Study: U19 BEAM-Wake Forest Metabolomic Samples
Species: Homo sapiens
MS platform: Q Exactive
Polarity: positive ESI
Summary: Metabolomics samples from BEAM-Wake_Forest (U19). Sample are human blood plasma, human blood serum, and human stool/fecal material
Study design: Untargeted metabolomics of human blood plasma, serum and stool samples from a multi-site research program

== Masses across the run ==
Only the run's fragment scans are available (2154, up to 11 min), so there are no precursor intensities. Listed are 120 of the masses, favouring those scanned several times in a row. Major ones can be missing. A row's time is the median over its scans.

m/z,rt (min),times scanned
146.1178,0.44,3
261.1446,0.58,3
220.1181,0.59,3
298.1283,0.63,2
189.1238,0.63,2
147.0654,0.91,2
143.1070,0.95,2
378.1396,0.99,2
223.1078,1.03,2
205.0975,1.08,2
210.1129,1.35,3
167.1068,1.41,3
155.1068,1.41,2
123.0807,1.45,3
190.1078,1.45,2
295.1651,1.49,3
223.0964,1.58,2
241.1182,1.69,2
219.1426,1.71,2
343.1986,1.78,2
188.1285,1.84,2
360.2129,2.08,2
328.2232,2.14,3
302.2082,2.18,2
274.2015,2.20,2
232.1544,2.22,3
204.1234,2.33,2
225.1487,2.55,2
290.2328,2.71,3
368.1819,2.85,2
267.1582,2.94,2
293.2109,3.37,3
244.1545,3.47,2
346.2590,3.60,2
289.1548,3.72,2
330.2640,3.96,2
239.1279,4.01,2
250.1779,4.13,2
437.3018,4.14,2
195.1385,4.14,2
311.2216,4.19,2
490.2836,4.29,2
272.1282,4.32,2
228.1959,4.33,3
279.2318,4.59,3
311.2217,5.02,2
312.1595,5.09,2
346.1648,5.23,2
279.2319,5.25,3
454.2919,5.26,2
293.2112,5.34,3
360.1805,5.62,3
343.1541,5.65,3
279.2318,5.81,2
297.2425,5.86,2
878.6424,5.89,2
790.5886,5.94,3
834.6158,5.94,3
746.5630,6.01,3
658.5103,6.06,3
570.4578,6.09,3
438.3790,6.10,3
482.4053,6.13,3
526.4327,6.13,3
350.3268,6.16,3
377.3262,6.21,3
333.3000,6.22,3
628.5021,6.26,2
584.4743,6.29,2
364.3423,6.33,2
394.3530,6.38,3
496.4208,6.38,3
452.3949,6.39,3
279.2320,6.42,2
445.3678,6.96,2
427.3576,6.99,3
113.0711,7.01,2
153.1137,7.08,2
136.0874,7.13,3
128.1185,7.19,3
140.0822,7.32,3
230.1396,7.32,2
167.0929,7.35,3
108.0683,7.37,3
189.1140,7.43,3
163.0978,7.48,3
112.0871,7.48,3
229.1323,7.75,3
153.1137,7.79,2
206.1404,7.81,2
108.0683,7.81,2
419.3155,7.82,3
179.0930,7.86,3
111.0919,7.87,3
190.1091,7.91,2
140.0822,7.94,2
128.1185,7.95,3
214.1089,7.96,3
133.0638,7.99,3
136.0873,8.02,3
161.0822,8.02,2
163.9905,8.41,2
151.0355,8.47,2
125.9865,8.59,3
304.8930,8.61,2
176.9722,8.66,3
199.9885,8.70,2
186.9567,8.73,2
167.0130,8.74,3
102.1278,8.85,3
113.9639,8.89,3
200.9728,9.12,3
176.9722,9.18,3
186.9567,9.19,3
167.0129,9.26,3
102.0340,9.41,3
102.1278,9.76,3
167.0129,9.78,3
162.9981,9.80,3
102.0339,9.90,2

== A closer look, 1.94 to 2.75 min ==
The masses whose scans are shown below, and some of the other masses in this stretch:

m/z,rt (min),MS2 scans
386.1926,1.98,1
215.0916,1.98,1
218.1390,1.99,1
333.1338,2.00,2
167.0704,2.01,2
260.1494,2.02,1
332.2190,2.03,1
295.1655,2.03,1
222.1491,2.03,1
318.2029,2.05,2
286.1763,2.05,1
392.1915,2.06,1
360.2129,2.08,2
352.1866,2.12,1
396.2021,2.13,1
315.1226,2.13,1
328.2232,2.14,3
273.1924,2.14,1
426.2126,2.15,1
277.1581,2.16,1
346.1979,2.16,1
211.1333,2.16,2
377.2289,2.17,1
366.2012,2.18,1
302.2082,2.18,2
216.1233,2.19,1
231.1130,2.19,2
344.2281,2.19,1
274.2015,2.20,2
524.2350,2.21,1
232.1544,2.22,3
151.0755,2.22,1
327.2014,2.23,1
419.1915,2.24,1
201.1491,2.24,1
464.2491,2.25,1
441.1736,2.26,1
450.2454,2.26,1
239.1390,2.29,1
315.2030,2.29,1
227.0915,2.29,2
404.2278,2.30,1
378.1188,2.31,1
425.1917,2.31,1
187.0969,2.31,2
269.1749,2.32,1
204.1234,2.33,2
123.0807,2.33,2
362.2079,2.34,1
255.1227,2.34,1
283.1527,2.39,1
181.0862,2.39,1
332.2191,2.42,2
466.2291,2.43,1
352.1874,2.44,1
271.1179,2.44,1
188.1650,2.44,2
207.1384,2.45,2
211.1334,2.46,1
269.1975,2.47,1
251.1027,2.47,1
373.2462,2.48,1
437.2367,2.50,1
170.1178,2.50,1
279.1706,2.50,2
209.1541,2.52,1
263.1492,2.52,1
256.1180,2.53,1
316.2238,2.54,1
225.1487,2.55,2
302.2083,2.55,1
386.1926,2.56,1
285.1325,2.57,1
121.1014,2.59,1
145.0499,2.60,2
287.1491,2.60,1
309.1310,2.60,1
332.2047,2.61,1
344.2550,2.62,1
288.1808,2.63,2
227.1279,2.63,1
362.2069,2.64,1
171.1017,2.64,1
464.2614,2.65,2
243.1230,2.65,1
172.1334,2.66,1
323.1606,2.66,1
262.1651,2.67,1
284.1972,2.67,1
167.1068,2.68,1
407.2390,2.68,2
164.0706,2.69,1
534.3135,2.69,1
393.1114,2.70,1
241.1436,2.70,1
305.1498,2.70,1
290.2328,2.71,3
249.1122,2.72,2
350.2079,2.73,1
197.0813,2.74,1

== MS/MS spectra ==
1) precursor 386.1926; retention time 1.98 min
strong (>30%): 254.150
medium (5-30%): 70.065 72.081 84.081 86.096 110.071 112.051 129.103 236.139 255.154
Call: Ion C17H28N3O7+, likely [M+H]+ of C17H27N3O7; structure open.
Assigned peaks: 254.150: C12H20N3O3+ (C5H8O4 lost); 236.139: C12H18N3O2+ (C5H10O5 lost); 129.103: C6H13N2O+; 112.051: C4H6N3O+; 110.071: C5H8N3+; 86.096: C5H12N+; 84.081: C5H10N+; 72.081: C4H10N+; 70.065: C4H8N+

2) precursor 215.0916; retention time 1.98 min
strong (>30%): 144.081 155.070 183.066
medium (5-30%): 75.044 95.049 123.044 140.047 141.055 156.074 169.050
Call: Ion C10H15O5+, likely [M+H]+ of C10H14O5; structure open.
Assigned peaks: 183.066: C9H11O4+ (CH4O lost); 169.050: C8H9O4+ (C2H6O lost); 155.070: C8H11O3+ (C2H4O2 lost); 141.055: C7H9O3+ (C3H6O2 lost); 140.047: C7H8O3+•; 123.044: C7H7O2+ (C3H8O3 lost); 95.049: C6H7O+ (C4H8O4 lost); 75.044: C3H7O2+ (C7H8O3 lost)

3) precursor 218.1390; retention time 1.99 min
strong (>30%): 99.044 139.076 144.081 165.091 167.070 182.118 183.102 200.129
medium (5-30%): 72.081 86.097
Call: The ion is C10H20NO4+.
Assigned peaks: 200.129: C10H18NO3+ (H2O lost); 183.102: C10H15O3+ (H2O + NH3 lost); 182.118: C10H16NO2+ (2 H2O lost); 165.091: C10H13O2+ (2 H2O + NH3 lost); 139.076: C8H11O2+; 99.044: C5H7O2+ (C5H13NO2 lost)

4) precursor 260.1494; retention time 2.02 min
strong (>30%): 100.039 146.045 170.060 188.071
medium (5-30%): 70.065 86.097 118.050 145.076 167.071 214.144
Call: Ion C12H22NO5+, likely [M+H]+ of C12H21NO5; structure open. Class: Carboxylic acids and derivatives.
Assigned peaks: 214.144: C11H20NO3+ (CH2O2 lost); 167.071: C9H11O3+; 146.045: C5H8NO4+ (C7H14O lost); 118.050: C4H8NO3+ (C8H14O2 lost); 100.039: C4H6NO2+ (C8H16O3 lost); 86.097: C5H12N+ (C7H10O5 lost); 70.065: C4H8N+ (C8H14O5 lost)

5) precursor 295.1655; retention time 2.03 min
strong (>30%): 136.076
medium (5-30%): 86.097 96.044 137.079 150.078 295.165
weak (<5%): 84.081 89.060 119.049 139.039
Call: C15H22N2O4, [M+H]+: H-Tyr-Leu-OH or an isomer (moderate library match). CC(C)CC(NC(=O)C(N)Cc1ccc(O)cc1)C(=O)O Could also be H-Tyr-Ile-OH (CCC(C)C(NC(=O)C(N)Cc1ccc(O)cc1)C(=O)O). Class: Organic acids and derivatives / Carboxylic acids and derivatives.
Assigned peaks: 295.165: C15H23N2O4+ (precursor); 136.076: C8H10NO+ (C7H13NO3 lost); 119.049: C8H7O+ (C7H16N2O3 lost); 86.097: C5H12N+; 84.081: C5H10N+

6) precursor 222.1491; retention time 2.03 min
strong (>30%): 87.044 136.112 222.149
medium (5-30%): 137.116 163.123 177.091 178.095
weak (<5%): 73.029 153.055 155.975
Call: The ion is C13H20NO2+.
Assigned peaks: 222.149: C13H20NO2+ (precursor); 177.091: C11H13O2+ (C2H7N lost); 136.112: C9H14N+ (C4H6O2 lost); 87.044: C4H7O2+ (C9H13N lost)

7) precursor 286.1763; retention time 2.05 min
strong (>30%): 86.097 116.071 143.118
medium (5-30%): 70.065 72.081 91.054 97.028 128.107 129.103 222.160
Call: Ion C13H24N3O4+, likely [M+H]+ of C13H23N3O4; structure open. Class: Carboxylic acids and derivatives.
Assigned peaks: 222.160: C12H20N3O+ (CH2O2 + H2O lost); 143.118: C7H15N2O+ (C6H9NO3 lost); 129.103: C6H13N2O+ (C7H11NO3 lost); 128.107: C7H14NO+ (C6H10N2O3 lost); 116.071: C5H10NO2+ (C8H14N2O2 lost); 97.028: C5H5O2+ (C8H19N3O2 lost); 91.054: C7H7+ (C6H17N3O4 lost); 86.097: C5H12N+; 72.081: C4H10N+; 70.065: C4H8N+
Chance of each structure for C13H23N3O4 [M+H]+: Gly-Ile-Pro, CCC(C)C(NC(=O)CN)C(=O)N1CCCC1C(=O)O, p=50%; Gly-Leu-Pro, CC(C)CC(NC(=O)CN)C(=O)N1CCCC1C(=O)O, p=7%; not listed, p=43%

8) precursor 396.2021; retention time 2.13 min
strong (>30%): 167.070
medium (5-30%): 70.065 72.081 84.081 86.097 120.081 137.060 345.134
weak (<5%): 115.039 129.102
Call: Ion C20H30NO7+, likely [M+NH4]+ of C20H26O7; structure open.
Assigned peaks: 167.070: C9H11O3+; 137.060: C8H9O2+; 115.039: C5H7O3+

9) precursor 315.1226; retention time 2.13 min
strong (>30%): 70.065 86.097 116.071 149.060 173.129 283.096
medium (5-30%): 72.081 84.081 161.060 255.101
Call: Precursor loses CH4O to 283.096, C2H4O2 to 255.101. Low-mass fragments fit 173.129 C8H17N2O2+, 116.071 C5H10NO2+, 86.097 C5H12N+, 84.081 C5H10N+, 72.081 C4H10N+, 70.065 C4H8N+.

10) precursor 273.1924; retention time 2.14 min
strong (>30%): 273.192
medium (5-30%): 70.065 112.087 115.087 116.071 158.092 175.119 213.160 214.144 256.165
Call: Level 2: Arg-C6:0 | C12H24N4O3 | [M+H]+ | CCCCCC(=O)NC(CCCN=C(N)N)C(=O)O.
Assigned peaks: 273.192: C12H25N4O3+ (precursor); 256.165: C12H22N3O3+ (NH3 lost); 214.144: C11H20NO3+ from *CCCC(NC(=O)CCCCC)C(=O)O; 213.160: C11H21N2O2+ (CH4N2O lost); 175.119: C6H15N4O2+ from *NC(CCCN=C(N)N)C(=O)O; 158.092: C6H12N3O2+ from *C(CCCN=C(N)N)C(=O)O; 116.071: C5H10NO2+ (C7H15N3O lost); 115.087: C5H11N2O+ (C7H14N2O2 lost); 112.087: C5H10N3+ (C7H15NO3 lost); 70.065: C4H8N+

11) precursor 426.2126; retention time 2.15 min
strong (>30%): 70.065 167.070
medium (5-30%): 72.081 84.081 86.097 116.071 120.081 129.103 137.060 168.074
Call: The ion is C21H32NO8+.
Assigned peaks: 167.070: C9H11O3+; 137.060: C8H9O2+

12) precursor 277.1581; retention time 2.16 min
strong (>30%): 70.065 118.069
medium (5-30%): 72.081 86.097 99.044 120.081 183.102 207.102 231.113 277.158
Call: Ion C12H25N2O3S+, likely [M+H]+ of C12H24N2O3S; structure open. Class: Carboxylic acids and derivatives.
Assigned peaks: 277.158: C12H25N2O3S+ (precursor); 183.102: C10H15O3+; 120.081: C8H10N+; 118.069: C5H12NS+ (C7H13NO3 lost); 99.044: C5H7O2+ (C7H18N2OS lost); 86.097: C5H12N+ (C7H13NO3S lost); 72.081: C4H10N+; 70.065: C4H8N+

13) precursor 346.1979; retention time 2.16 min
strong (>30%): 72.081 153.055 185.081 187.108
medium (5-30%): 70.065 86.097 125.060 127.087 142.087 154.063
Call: Ion C15H28N3O6+, likely [M+H]+ of C15H27N3O6; structure open.
Assigned peaks: 187.108: C8H15N2O3+ (C7H13NO3 lost); 185.081: C9H13O4+ (C6H15N3O2 lost); 153.055: C8H9O3+ (C7H19N3O3 lost); 142.087: C7H12NO2+; 127.087: C6H11N2O+; 125.060: C7H9O2+; 86.097: C5H12N+; 72.081: C4H10N+; 70.065: C4H8N+

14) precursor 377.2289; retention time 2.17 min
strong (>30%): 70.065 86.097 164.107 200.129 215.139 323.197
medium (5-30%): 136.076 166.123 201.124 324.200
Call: Ion C17H33N2O7+, likely [M+H]+ of C17H32N2O7; structure open.
Assigned peaks: 323.197: C17H27N2O4+ (3 H2O lost); 215.139: C10H19N2O3+ (C7H14O4 lost); 201.124: C9H17N2O3+ (C8H16O4 lost); 200.129: C10H18NO3+ (C7H15NO4 lost); 166.123: C10H16NO+; 164.107: C10H14NO+; 136.076: C8H10NO+; 86.097: C5H12N+; 70.065: C4H8N+

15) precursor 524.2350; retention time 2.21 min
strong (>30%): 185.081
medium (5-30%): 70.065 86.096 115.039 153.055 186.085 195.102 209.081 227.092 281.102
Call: Ion C22H38NO13+, likely [M+NH4]+ of C22H34O13; structure open. Class: Organooxygen compounds.
Assigned peaks: 281.102: C14H17O6+; 227.092: C11H15O5+; 209.081: C11H13O4+; 195.102: C11H15O3+; 185.081: C9H13O4+; 153.055: C8H9O3+; 115.039: C5H7O3+

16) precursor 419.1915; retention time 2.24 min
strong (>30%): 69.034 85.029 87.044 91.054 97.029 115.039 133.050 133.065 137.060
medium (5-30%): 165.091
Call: Low-mass fragments fit 165.091 C10H13O2+, 137.060 C8H9O2+, 133.050 C5H9O4+, 115.039 C5H7O3+, 97.029 C5H5O2+, 91.054 C7H7+, 87.044 C4H7O2+, 85.029 C4H5O2+, 69.034 C4H5O+.

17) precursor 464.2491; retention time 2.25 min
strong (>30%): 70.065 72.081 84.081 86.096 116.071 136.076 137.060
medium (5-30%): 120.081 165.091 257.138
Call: Low-mass fragments fit 165.091 C10H13O2+, 137.060 C8H9O2+, 136.076 C8H10NO+, 120.081 C8H10N+, 116.071 C5H10NO2+, 86.096 C5H12N+, 84.081 C5H10N+, 72.081 C4H10N+, 70.065 C4H8N+.

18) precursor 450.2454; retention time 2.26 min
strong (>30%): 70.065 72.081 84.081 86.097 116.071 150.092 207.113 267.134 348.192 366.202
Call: Low-mass fragments fit 150.092 C9H12NO+, 116.071 C5H10NO2+, 86.097 C5H12N+, 84.081 C5H10N+, 72.081 C4H10N+, 70.065 C4H8N+. Ranked ion formulas (unconfirmed): C19H36N3O9+, score 0.13.

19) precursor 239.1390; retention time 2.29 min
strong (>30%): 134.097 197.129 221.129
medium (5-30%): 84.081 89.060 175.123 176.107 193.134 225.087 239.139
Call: Ion C12H19N2O3+, likely [M+H]+ of C12H18N2O3; structure open. Class: Carboxylic acids and derivatives.
Assigned peaks: 239.139: C12H19N2O3+ (precursor); 221.129: C12H17N2O2+ (H2O lost); 197.129: C10H17N2O2+ (C2H2O lost); 193.134: C11H17N2O+ (CH2O2 lost); 176.107: C11H14NO+ (CH5NO2 lost); 175.123: C11H15N2+ (CH2O2 + H2O lost); 134.097: C9H12N+ (C3H7NO3 lost); 84.081: C5H10N+ (C7H9NO3 lost)
Chance of each structure for C12H18N2O3 [M+H]+: CC(=O)NC(CCCCn1cccc1)C(=O)O (in silico), p=13%; CC(=O)c1cccn1CCCCC(N)C(=O)O (in silico), p=6%; not listed, p=81%

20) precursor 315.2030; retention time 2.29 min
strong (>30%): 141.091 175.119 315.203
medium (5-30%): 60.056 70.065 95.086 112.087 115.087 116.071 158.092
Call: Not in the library, but it fragments like a known compound (CCCC=CC(=O)NC(CCCNC(=N)N)C(=O)O) offset by +44.0262 = +C2H4O. That gives C14H26N4O4 ([M+H]+). The link is tentative.
Assigned peaks: 315.203: C14H27N4O4+ (precursor); 175.119: C6H15N4O2+ (C8H12O2 lost); 158.092: C6H12N3O2+ (C8H15NO2 lost); 141.091: C8H13O2+ (C6H14N4O2 lost); 116.071: C5H10NO2+ (C9H17N3O2 lost); 115.087: C5H11N2O+; 112.087: C5H10N3+; 70.065: C4H8N+

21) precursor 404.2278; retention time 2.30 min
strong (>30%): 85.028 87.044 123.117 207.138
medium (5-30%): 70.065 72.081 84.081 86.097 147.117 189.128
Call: The ion is C19H34NO8+. Class: Prenol lipids.
Assigned peaks: 207.138: C13H19O2+ (C6H15NO6 lost); 189.128: C13H17O+; 147.117: C11H15+; 123.117: C9H15+; 87.044: C4H7O2+; 85.028: C4H5O2+

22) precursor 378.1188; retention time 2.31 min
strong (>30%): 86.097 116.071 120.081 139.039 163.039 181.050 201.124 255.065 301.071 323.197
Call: The ion is C18H20NO8+.
Assigned peaks: 301.071: C16H13O6+ (C2H7NO2 lost); 255.065: C15H11O4+ (C3H9NO4 lost); 181.050: C9H9O4+ (C9H11NO4 lost); 163.039: C9H7O3+; 139.039: C7H7O3+

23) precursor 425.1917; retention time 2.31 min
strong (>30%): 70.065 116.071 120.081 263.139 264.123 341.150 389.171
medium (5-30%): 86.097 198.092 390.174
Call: Ion C20H29N2O8+, likely [M+H]+ of C20H28N2O8; structure open. Class: Carboxylic acids and derivatives.
Assigned peaks: 389.171: C20H25N2O6+ (2 H2O lost); 341.150: C19H21N2O4+; 264.123: C14H18NO4+ (C6H11NO4 lost); 263.139: C14H19N2O3+ (C6H10O5 lost); 198.092: C13H12NO+; 120.081: C8H10N+; 116.071: C5H10NO2+; 86.097: C5H12N+; 70.065: C4H8N+
Chance of each structure for C20H28N2O8 [M+H]+: O=C(CNC(Cc1ccccc1)C(=O)N1CCCC1C(=O)O)C(O)C(O)C(O)CO (in silico), p=13%; O=C(O)C1CCCN1C(=O)C(Cc1ccccc1)NCC1(O)OC(CO)C(O)C1O (in silico), p=4%; not listed, p=83%

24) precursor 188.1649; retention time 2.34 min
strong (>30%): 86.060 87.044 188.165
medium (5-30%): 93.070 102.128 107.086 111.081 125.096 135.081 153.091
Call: Ion C10H22NO2+, likely [M+H]+ of C10H21NO2; structure open.
Assigned peaks: 188.165: C10H22NO2+ (precursor); 125.096: C8H13O+; 111.081: C7H11O+; 107.086: C8H11+; 102.128: C6H16N+ (C4H6O2 lost); 93.070: C7H9+; 87.044: C4H7O2+ (C6H15N lost); 86.060: C4H8NO+ (C6H14O lost)

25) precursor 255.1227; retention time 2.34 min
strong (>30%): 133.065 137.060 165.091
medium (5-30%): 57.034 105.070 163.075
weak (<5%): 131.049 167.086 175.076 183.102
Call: Ion formula probably C13H19O5+.
Assigned peaks: 183.102: C10H15O3+ (C3H4O2 lost); 175.076: C11H11O2+; 165.091: C10H13O2+ (C3H6O3 lost); 163.075: C10H11O2+ (C3H8O3 lost); 137.060: C8H9O2+ (C5H10O3 lost); 133.065: C9H9O+ (C4H10O4 lost); 131.049: C9H7O+; 105.070: C8H9+ (C5H10O5 lost); 57.034: C3H5O+ (C10H14O4 lost)

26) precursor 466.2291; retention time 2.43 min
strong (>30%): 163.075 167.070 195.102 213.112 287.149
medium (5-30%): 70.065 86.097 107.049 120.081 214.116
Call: The ion is C20H36NO11+.
Assigned peaks: 287.149: C14H23O6+ (C6H13NO5 lost); 213.112: C11H17O4+; 195.102: C11H15O3+; 167.070: C9H11O3+; 163.075: C10H11O2+; 107.049: C7H7O+

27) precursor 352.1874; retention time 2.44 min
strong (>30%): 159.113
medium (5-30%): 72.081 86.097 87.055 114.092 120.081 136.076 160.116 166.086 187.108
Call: Tentatively Val-Ser-Phe, CC(C)C(N)C(=O)NC(CO)C(=O)NC(Cc1ccccc1)C(=O)O or a related isomer (C17H25N3O5, [M+H]+). Class: Polypeptides.
Assigned peaks: 187.108: C8H15N2O3+ (C9H11NO2 lost); 166.086: C9H12NO2+ (C8H14N2O3 lost); 159.113: C7H15N2O2+ (C10H11NO3 lost); 136.076: C8H10NO+; 120.081: C8H10N+; 114.092: C6H12NO+; 87.055: C3H7N2O+; 86.097: C5H12N+; 72.081: C4H10N+

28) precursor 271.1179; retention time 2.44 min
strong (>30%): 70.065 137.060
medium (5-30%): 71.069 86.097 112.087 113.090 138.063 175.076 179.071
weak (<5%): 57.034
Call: Low-mass fragments fit 137.060 C8H9O2+, 112.087 C5H10N3+, 86.097 C5H12N+, 70.065 C4H8N+.

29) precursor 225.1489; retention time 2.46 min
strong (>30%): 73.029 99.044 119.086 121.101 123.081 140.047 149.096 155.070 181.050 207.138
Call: Ion C13H21O3+, likely [M+H]+ of C13H20O3; structure open.
Assigned peaks: 207.138: C13H19O2+ (H2O lost); 155.070: C8H11O3+ (C5H10 lost); 149.096: C10H13O+ (C3H8O2 lost); 140.047: C7H8O3+•; 123.081: C8H11O+ (C5H10O2 lost); 121.101: C9H13+ (C4H8O3 lost); 119.086: C9H11+ (C4H10O3 lost); 99.044: C5H7O2+ (C8H14O lost); 73.029: C3H5O2+ (C10H16O lost)

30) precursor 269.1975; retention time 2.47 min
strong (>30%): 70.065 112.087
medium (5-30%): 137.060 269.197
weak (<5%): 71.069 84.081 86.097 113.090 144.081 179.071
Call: Ion formula probably C13H25N4O2+.
Assigned peaks: 269.197: C13H25N4O2+ (precursor); 144.081: C10H10N+; 137.060: C8H9O2+ (C5H16N4 lost); 112.087: C5H10N3+ (C8H15NO2 lost); 70.065: C4H8N+ (C9H17N3O2 lost)

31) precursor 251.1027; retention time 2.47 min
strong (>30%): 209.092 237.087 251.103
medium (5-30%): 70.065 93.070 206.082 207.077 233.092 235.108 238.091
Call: The ion is C12H15N2O4+.
Assigned peaks: 251.103: C12H15N2O4+ (precursor); 237.087: C11H13N2O4+ (CH2 lost); 233.092: C12H13N2O3+ (H2O lost); 209.092: C10H13N2O3+ (C2H2O lost); 207.077: C10H11N2O3+ (C2H4O lost); 206.082: C11H12NO3+ (CH3NO lost); 93.070: C7H9+ (C5H6N2O4 lost); 70.065: C4H8N+ (C8H7NO4 lost)

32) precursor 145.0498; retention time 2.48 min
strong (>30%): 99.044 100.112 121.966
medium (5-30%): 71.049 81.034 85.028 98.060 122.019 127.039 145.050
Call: The ion is C6H9O4+.
Assigned peaks: 145.050: C6H9O4+ (precursor); 127.039: C6H7O3+ (H2O lost); 99.044: C5H7O2+ (CH2O2 lost); 85.028: C4H5O2+ (C2H4O2 lost); 81.034: C5H5O+ (CH2O2 + H2O lost); 71.049: C4H7O+ (C2H2O3 lost)

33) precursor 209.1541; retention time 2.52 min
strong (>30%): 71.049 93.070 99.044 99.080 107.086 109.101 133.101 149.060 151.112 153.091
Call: Level 4: C13H21O2+.
Assigned peaks: 153.091: C9H13O2+ (C4H8 lost); 151.112: C10H15O+ (C3H6O lost); 133.101: C10H13+ (C3H8O2 lost); 109.101: C8H13+ (C5H8O2 lost); 107.086: C8H11+ (C5H10O2 lost); 99.080: C6H11O+ (C7H10O lost); 99.044: C5H7O2+ (C8H14 lost); 93.070: C7H9+ (C6H12O2 lost); 71.049: C4H7O+ (C9H14O lost)

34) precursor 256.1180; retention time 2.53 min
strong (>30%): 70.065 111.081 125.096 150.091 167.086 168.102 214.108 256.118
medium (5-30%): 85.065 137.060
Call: Ion C12H18NO5+, likely [M+H]+ of C12H17NO5; structure open.
Assigned peaks: 256.118: C12H18NO5+ (precursor); 214.108: C10H16NO4+ (C2H2O lost); 168.102: C9H14NO2+ (C3H4O3 lost); 150.091: C9H12NO+ (C3H6O4 lost); 137.060: C8H9O2+ (C4H9NO3 lost); 125.096: C8H13O+ (C4H5NO4 lost); 111.081: C7H11O+ (C5H7NO4 lost); 85.065: C5H9O+ (C7H9NO4 lost); 70.065: C4H8N+ (C8H10O5 lost)

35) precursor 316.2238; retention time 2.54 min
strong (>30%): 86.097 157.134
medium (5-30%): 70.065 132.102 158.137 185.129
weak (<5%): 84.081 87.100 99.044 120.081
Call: Ion C15H30N3O4+, likely [M+H]+ of C15H29N3O4; structure open.
Assigned peaks: 185.129: C9H17N2O2+ (C6H13NO2 lost); 157.134: C8H17N2O+ (C7H13NO3 lost); 132.102: C6H14NO2+ (C9H16N2O2 lost); 120.081: C8H10N+; 86.097: C5H12N+; 70.065: C4H8N+
Chance of each structure for C15H29N3O4 [M+H]+: Ala-Ile-Ile, CCC(C)C(NC(=O)C(NC(=O)C(C)N)C(C)CC)C(=O)O, p=8%; Ala-Ile-Leu, CCC(C)C(NC(=O)C(C)N)C(=O)NC(CC(C)C)C(=O)O, p=6%; Ala-Leu-Ile, CCC(C)C(NC(=O)C(CC(C)C)NC(=O)C(C)N)C(=O)O, p=5%; Ala-Leu-Leu, CC(C)CC(NC(=O)C(CC(C)C)NC(=O)C(C)N)C(=O)O, p=3%; not listed, p=78%

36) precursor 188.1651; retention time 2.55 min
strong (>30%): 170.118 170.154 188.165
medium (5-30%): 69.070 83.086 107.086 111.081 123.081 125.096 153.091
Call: The ion is C10H22NO2+.
Assigned peaks: 188.165: C10H22NO2+ (precursor); 170.154: C10H20NO+ (H2O lost); 125.096: C8H13O+; 111.081: C7H11O+; 107.086: C8H11+; 83.086: C6H11+ (C4H11NO2 lost); 69.070: C5H9+ (C5H13NO2 lost)

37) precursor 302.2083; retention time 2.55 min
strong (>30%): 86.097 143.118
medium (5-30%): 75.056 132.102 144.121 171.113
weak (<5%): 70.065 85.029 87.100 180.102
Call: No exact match. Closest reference: ValylIsoleucine, CCC(C)C(NC(=O)C(N)C(C)C)C(=O)O ([M+H]+ 231.1703), shifted by +71.0371 (+C3H5NO). So [M+H]+ of C14H27N3O4. Treat the relationship as a lead only.
Assigned peaks: 143.118: C7H15N2O+ (C7H13NO3 lost); 132.102: C6H14NO2+ (C8H14N2O2 lost); 86.097: C5H12N+; 70.065: C4H8N+

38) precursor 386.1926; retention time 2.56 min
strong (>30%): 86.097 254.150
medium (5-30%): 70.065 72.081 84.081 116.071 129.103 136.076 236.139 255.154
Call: Ion C17H28N3O7+, likely [M+H]+ of C17H27N3O7; structure open.
Assigned peaks: 254.150: C12H20N3O3+ (C5H8O4 lost); 236.139: C12H18N3O2+ (C5H10O5 lost); 136.076: C8H10NO+; 129.103: C6H13N2O+; 116.071: C5H10NO2+; 86.097: C5H12N+; 84.081: C5H10N+; 72.081: C4H10N+; 70.065: C4H8N+

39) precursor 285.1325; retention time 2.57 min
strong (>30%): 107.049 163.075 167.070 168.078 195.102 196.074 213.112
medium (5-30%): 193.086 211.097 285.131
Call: Ion C14H21O6+, likely [M+H]+ of C14H20O6; structure open.
Assigned peaks: 285.131: C14H21O6+ (precursor); 213.112: C11H17O4+ (C3H4O2 lost); 211.097: C11H15O4+ (C3H6O2 lost); 196.074: C10H12O4+•; 195.102: C11H15O3+ (C3H6O3 lost); 193.086: C11H13O3+ (C3H8O3 lost); 168.078: C9H12O3+•; 167.070: C9H11O3+ (C5H10O3 lost); 163.075: C10H11O2+ (C4H10O4 lost); 107.049: C7H7O+ (C7H14O5 lost)

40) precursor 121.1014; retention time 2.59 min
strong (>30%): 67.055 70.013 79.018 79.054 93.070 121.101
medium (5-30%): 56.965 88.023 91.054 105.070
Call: The ion is C9H13+.
Assigned peaks: 121.101: C9H13+ (precursor); 105.070: C8H9+ (CH4 lost); 93.070: C7H9+ (C2H4 lost); 91.054: C7H7+ (C2H6 lost); 79.054: C6H7+ (C3H6 lost); 67.055: C5H7+ (C4H6 lost)

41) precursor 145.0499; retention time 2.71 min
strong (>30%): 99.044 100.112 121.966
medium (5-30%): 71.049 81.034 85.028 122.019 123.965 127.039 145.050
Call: The ion is C6H9O4+.
Assigned peaks: 145.050: C6H9O4+ (precursor); 127.039: C6H7O3+ (H2O lost); 99.044: C5H7O2+ (CH2O2 lost); 85.028: C4H5O2+ (C2H4O2 lost); 81.034: C5H5O+ (CH2O2 + H2O lost); 71.049: C4H7O+ (C2H2O3 lost)

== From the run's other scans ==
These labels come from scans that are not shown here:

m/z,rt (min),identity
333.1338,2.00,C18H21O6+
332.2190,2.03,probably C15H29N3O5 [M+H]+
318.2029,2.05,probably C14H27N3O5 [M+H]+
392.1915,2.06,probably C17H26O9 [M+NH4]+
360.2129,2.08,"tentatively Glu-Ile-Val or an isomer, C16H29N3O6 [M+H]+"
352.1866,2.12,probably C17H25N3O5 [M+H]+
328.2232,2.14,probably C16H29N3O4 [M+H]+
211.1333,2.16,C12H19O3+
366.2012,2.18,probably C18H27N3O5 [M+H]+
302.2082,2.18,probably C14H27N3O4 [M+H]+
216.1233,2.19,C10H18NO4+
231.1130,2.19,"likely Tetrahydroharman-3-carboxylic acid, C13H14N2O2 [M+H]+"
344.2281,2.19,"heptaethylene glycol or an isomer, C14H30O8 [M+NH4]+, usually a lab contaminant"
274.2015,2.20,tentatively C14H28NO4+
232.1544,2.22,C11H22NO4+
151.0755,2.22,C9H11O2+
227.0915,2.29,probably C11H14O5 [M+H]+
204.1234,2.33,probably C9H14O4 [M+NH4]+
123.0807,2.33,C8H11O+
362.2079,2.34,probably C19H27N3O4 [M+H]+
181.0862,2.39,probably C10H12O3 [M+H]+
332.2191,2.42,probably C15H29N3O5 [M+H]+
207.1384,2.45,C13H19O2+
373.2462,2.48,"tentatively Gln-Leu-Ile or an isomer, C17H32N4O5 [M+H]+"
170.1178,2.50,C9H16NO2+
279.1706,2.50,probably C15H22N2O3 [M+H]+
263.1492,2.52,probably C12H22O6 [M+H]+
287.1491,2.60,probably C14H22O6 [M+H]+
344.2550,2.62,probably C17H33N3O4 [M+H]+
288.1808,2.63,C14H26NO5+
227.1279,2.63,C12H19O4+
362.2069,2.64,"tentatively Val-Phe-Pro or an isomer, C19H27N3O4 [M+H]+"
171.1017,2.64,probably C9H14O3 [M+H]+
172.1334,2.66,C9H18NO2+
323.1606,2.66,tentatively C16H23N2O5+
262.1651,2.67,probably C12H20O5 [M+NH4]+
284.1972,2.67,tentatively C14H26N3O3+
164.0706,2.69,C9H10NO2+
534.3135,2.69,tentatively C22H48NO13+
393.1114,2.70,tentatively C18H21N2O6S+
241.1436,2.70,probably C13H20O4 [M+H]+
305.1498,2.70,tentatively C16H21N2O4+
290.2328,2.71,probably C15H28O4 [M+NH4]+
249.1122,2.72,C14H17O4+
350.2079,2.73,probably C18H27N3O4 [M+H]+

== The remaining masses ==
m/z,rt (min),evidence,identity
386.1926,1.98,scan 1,probably C17H27N3O7 [M+H]+
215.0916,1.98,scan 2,probably C10H14O5 [M+H]+
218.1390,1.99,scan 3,C10H20NO4+
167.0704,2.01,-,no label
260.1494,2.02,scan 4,probably C12H21NO5 [M+H]+
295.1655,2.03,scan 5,"tentatively H-Tyr-Leu-OH or an isomer, C15H22N2O4 [M+H]+"
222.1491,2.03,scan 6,C13H20NO2+
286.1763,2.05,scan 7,probably C13H23N3O4 [M+H]+
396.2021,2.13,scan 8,probably C20H26O7 [M+NH4]+
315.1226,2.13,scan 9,no label
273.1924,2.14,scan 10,"putatively Arg-C6:0, C12H24N4O3 [M+H]+"
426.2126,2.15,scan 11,C21H32NO8+
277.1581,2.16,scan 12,probably C12H24N2O3S [M+H]+
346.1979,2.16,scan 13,probably C15H27N3O6 [M+H]+
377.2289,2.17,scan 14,probably C17H32N2O7 [M+H]+
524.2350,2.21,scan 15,probably C22H34O13 [M+NH4]+
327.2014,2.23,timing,"probably [M+H]+ of the molecule that gives 344.2281 (heptaethylene glycol or an isomer), usually a lab contaminant"
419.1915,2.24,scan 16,no label
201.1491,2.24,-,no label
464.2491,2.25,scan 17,no label
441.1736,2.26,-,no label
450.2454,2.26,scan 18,no label
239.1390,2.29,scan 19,probably C12H18N2O3 [M+H]+
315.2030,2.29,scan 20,probably C14H26N4O4 [M+H]+
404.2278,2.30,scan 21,C19H34NO8+
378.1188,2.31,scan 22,C18H20NO8+
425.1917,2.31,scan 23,probably C20H28N2O8 [M+H]+
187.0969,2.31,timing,probably [M+H]+ of the molecule that gives 204.1234 (C9H14O4)
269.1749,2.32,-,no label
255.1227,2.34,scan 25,tentatively C13H19O5+
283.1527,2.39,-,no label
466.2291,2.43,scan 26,C20H36NO11+
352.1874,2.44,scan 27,"tentatively Val-Ser-Phe or an isomer, C17H25N3O5 [M+H]+"
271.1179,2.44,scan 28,no label
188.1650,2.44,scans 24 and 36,probably C10H21NO2 [M+H]+
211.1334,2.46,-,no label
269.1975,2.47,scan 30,tentatively C13H25N4O2+
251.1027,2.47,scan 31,C12H15N2O4+
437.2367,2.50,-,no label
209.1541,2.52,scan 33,C13H21O2+
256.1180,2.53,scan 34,probably C12H17NO5 [M+H]+
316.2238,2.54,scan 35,probably C15H29N3O4 [M+H]+
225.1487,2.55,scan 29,probably C13H20O3 [M+H]+
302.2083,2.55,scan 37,probably C14H27N3O4 [M+H]+
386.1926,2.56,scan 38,probably C17H27N3O7 [M+H]+
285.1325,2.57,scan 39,probably C14H20O6 [M+H]+
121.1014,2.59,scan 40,C9H13+
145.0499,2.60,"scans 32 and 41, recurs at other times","C6H9O4+ (perhaps background, or a peak's tail)"
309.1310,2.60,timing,probably [M+Na]+ of the molecule that gives 287.1491 (C14H22O6)
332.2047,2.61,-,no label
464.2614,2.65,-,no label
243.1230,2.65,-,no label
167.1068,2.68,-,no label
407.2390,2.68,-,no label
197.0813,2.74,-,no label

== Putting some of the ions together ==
- At 2.19 min, 2 masses probably come from one molecule, heptaethylene glycol or an isomer (C14H30O8), usually a lab contaminant: 344.2281 [M+NH4]+ and 327.2014 [M+H]+.
- At 2.33 min, 2 masses probably come from one molecule, C9H14O4: 204.1234 [M+NH4]+ and 187.0969 [M+H]+.
- At 2.60 min, 2 masses probably come from one molecule, C14H22O6: 287.1491 [M+H]+ and 309.1310 [M+Na]+.